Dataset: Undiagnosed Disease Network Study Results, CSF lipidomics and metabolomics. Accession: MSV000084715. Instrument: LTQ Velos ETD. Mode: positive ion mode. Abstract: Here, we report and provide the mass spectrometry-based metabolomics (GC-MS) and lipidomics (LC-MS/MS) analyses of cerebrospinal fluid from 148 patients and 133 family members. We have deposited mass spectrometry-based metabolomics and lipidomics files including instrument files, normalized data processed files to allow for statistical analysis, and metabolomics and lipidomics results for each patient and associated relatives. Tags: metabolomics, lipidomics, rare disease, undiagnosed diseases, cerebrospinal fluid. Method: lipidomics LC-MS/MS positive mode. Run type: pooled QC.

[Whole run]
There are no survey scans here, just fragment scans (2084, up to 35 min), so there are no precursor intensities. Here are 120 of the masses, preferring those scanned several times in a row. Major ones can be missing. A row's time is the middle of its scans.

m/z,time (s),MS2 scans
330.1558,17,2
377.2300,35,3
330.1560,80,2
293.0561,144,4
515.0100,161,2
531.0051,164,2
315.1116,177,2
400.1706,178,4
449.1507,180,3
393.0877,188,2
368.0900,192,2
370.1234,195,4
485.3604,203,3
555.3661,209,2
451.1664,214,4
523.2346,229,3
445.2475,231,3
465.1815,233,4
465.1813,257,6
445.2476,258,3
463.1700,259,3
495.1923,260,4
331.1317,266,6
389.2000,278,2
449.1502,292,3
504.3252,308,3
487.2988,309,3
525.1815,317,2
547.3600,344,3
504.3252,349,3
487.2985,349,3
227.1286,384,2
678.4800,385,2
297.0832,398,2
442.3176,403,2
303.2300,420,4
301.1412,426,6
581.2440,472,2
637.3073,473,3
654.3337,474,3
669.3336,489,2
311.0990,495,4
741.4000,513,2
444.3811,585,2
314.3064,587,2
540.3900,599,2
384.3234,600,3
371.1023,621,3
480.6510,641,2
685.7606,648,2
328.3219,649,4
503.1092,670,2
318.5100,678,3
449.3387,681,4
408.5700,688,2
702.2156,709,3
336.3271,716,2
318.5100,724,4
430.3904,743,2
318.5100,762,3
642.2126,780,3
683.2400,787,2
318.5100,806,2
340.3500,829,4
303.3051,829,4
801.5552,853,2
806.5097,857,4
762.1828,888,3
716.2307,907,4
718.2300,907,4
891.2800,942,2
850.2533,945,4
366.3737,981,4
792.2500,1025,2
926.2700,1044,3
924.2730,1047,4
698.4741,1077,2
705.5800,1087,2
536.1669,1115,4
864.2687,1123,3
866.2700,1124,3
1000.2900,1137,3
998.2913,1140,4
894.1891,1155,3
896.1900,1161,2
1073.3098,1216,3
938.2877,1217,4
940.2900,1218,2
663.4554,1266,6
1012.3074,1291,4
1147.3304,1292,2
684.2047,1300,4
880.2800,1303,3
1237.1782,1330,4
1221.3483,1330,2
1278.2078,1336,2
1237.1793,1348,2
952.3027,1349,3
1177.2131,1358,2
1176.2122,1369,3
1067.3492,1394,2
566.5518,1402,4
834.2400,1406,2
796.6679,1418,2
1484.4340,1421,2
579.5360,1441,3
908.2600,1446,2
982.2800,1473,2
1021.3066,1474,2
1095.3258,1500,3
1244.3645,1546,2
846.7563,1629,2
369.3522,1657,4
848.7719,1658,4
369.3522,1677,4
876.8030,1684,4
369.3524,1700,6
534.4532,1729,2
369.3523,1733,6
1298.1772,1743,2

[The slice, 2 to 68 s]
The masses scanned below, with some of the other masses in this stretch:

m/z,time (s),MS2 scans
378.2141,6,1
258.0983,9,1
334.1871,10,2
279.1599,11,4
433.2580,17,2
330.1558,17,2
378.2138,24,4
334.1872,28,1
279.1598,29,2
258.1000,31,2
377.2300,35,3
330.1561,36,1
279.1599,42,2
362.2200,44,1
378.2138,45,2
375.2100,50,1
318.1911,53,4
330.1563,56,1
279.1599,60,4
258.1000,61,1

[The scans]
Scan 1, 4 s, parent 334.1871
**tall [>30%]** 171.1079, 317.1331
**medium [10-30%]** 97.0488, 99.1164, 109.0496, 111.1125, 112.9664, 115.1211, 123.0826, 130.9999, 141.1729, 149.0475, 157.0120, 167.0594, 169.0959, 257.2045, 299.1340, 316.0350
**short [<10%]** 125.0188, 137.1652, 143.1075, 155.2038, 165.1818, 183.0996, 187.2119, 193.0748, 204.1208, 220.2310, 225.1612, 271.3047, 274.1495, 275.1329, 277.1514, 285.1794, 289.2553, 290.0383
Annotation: Fragments with one fitting formula: 143.1075 C8H15O2+, 109.0496 C3H9O4+. Formula: undetermined. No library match.

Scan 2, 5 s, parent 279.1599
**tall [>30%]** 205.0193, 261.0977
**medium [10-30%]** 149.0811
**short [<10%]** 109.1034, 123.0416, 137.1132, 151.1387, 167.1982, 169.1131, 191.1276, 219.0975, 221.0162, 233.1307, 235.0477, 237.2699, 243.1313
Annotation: Ion formula C16H23O4+; adduct and structure open. A better scan would help confirm this. Much of the strong signal is not assigned to this ion.

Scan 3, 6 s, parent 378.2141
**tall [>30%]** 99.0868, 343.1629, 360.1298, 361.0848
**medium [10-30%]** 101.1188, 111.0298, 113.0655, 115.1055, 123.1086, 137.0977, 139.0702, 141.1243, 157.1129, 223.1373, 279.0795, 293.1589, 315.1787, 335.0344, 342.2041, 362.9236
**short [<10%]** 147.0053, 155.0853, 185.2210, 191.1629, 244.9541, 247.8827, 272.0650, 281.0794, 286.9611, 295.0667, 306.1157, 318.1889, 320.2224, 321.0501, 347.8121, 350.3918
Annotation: Ion formula probably C17H32NO8+. A better scan would help confirm this. Much of the strong signal is not assigned to this ion.

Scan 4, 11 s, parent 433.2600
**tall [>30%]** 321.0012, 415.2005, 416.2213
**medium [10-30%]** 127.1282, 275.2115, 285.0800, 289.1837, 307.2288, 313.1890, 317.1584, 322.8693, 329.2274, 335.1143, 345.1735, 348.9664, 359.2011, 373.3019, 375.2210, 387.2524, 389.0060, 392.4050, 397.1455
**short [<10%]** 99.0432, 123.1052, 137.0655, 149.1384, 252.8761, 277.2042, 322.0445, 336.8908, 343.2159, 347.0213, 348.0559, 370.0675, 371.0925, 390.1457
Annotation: Ion formula probably C25H37O6+. Much of the strong signal is not assigned to this ion.

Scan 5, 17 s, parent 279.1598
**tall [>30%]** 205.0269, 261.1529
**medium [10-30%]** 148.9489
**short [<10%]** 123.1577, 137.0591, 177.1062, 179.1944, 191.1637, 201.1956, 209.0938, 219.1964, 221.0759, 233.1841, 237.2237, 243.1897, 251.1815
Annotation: Ion formula probably C16H23O4+. Much of the strong signal is not assigned to this ion.

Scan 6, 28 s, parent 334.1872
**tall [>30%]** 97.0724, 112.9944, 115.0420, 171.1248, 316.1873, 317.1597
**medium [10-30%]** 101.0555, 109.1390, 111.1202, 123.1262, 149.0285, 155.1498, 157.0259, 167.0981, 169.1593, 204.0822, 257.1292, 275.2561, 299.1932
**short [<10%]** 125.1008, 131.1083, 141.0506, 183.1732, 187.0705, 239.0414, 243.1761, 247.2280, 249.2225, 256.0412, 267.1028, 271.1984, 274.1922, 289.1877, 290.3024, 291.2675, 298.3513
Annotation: Mass differences fit NH3 to 317.1597. Fragments with one fitting formula: 171.1248 C7H15N4O+, 169.1593 C11H21O+. Formula: undetermined. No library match.

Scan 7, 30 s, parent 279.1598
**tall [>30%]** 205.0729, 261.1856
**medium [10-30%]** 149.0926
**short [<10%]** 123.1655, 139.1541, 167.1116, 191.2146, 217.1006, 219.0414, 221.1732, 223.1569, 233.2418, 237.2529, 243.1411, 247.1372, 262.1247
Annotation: Ion formula C16H23O4+; adduct and structure open. A better scan would help confirm this. Much of the strong signal is not assigned to this ion.

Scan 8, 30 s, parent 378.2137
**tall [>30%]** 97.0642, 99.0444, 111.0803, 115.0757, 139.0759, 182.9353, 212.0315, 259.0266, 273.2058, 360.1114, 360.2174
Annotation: Ion formula probably C17H32NO8+. The call may need more than this one scan.

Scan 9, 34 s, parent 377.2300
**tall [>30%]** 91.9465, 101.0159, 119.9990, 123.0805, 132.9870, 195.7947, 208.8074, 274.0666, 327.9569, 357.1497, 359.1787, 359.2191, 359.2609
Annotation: Ion formula probably C20H34NaO5+. A better scan would help confirm this.

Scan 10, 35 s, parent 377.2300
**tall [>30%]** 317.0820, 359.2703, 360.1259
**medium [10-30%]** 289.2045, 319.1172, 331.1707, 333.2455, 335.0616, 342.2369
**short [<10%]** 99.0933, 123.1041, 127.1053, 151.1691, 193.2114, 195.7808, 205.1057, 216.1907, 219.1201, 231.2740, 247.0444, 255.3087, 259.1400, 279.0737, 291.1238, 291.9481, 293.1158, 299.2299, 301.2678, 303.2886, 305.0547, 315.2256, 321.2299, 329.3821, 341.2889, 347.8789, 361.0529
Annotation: Ion formula probably C20H34NaO5+. A better scan would help confirm this. Much of the strong signal is not assigned to this ion.

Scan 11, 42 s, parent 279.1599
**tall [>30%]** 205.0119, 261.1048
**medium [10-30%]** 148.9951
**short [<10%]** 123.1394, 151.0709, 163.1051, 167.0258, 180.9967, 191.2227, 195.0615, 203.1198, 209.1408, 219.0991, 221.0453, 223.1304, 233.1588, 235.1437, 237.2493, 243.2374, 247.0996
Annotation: Ion formula probably C16H23O4+. Much of the strong signal is not assigned to this ion.

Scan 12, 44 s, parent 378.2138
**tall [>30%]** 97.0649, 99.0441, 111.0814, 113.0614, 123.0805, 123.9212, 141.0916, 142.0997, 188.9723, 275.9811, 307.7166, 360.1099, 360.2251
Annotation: Ion C17H32NO8+, likely [M+NH4]+ of C17H28O8; structure open. A better scan would help confirm this.
Possible structures for C17H28O8 [M+NH4]+ (probability): C(OCC(COCC1CO1)(COCC1CO1)COCC1CO1)C1CO1, p=0.30 | CCC(=O)OCC(COC(=O)CC)(COC(=O)CC)COC(=O)CC, p=0.04 | something else, p=0.66
Fragment ions: 97.0649: C6H9O+ | 99.0441: C5H7O2+ | 111.0814: C7H11O+ | 123.0805: C8H11O+ | 141.0916: C8H13O2+

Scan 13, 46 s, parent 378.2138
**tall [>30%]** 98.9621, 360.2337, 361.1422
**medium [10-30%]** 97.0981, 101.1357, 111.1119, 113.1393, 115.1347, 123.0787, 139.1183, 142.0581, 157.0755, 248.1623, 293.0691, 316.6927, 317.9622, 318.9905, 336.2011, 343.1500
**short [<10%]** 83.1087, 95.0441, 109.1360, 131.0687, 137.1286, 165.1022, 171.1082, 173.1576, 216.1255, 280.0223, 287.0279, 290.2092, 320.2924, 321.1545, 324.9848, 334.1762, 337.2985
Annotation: Ion formula probably C17H32NO8+. A better scan would help confirm this. Much of the strong signal is not assigned to this ion.

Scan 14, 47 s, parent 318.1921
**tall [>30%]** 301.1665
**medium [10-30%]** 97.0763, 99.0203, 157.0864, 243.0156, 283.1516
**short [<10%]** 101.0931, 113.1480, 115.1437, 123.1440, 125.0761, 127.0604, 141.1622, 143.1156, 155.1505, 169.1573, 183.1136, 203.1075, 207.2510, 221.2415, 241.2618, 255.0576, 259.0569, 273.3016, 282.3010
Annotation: Ion C15H28NO6+, likely [M+NH4]+ of C15H24O6; structure open. A better scan would help confirm this.
Fragment ions: 157.0864: C8H13O3+ | 301.1665: C15H25O6+

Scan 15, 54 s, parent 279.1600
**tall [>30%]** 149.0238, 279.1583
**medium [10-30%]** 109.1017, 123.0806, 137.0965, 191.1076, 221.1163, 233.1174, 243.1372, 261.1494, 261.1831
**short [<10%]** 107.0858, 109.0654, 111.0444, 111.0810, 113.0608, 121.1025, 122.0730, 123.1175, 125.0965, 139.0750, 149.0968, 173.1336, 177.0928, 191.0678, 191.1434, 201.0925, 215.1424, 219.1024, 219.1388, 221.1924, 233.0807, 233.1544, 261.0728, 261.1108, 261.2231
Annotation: Ion C16H23O4+, likely [M+H]+ of C16H22O4; structure open.
Possible structures for C16H22O4 [M+H]+ (probability): Dibutyl phthalate, CCCCOC(=O)c1ccccc1C(=O)OCCCC, p=0.17 | Octyl hydrogen phthalate, CCCCCCCCOC(=O)c1ccccc1C(=O)O, p=0.05 | Diisobutyl phthalate, CC(C)COC(=O)c1ccccc1C(=O)OCC(C)C, p=0.04 | something else, p=0.74
Fragment ions: 107.0858: C8H11+ | 109.0654: C7H9O+ | 109.1017: C8H13+ | 111.0444: C6H7O2+ | 111.0810: C7H11O+ | 113.0608: C6H9O2+ | 121.1025: C9H13+ | 123.0806: C8H11O+ | 123.1175: C9H15+ | 125.0965: C8H13O+ | 137.0965: C9H13O+ | 139.0750: C8H11O2+ | 149.0238: C8H5O3+ | 149.0968: C10H13O+ | 173.1336: C13H17+ | 191.1076: C12H15O2+ | 191.1434: C13H19O+ | 201.0925: C13H13O2+ | 219.1024: C13H15O3+ | 219.1388: C14H19O2+ | 233.1174: C14H17O3+ | 233.1544: C15H21O2+ | 261.1494: C16H21O3+ | 279.1583: precursor

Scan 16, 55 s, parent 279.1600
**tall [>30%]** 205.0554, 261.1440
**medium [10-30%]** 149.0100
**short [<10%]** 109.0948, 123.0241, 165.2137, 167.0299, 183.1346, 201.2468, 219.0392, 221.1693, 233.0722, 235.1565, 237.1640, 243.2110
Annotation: Ion formula C16H23O4+; adduct and structure open. A better scan would help confirm this. Much of the strong signal is not assigned to this ion.

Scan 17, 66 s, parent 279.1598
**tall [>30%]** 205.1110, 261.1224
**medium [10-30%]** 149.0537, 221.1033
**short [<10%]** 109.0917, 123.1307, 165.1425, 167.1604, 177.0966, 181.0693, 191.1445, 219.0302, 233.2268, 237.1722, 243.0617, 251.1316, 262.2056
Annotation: Ion formula C16H23O4+; adduct and structure open. A better scan would help confirm this. Much of the strong signal is not assigned to this ion.

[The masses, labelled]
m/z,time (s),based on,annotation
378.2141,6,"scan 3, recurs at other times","tentatively C17H32NO8+ (the spectrum may be mixed) (perhaps background, or a peak's tail)"
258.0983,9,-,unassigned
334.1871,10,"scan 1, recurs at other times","unassigned (perhaps background, or a peak's tail)"
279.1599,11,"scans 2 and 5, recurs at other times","probably C16H23O4+ (the spectrum may be mixed) (perhaps background, or a peak's tail)"
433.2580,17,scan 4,tentatively C25H37O6+ (the spectrum may be mixed)
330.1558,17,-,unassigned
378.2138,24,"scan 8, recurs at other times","tentatively C17H32NO8+ (perhaps background, or a peak's tail)"
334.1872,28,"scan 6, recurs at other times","unassigned (perhaps background, or a peak's tail)"
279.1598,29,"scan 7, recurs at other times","probably C16H23O4+ (the spectrum may be mixed) (perhaps background, or a peak's tail)"
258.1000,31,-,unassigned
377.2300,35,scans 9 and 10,tentatively C20H34NaO5+
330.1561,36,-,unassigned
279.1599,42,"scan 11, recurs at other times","tentatively C16H23O4+ (the spectrum may be mixed) (perhaps background, or a peak's tail)"
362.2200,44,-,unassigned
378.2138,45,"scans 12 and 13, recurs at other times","probably C17H28O8 [M+NH4]+ (perhaps background, or a peak's tail)"
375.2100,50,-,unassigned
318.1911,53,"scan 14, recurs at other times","probably C15H24O6 [M+NH4]+ (perhaps background, or a peak's tail)"
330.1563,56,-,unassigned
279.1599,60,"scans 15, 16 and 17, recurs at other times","probably C16H22O4 [M+H]+ (perhaps background, or a peak's tail)"
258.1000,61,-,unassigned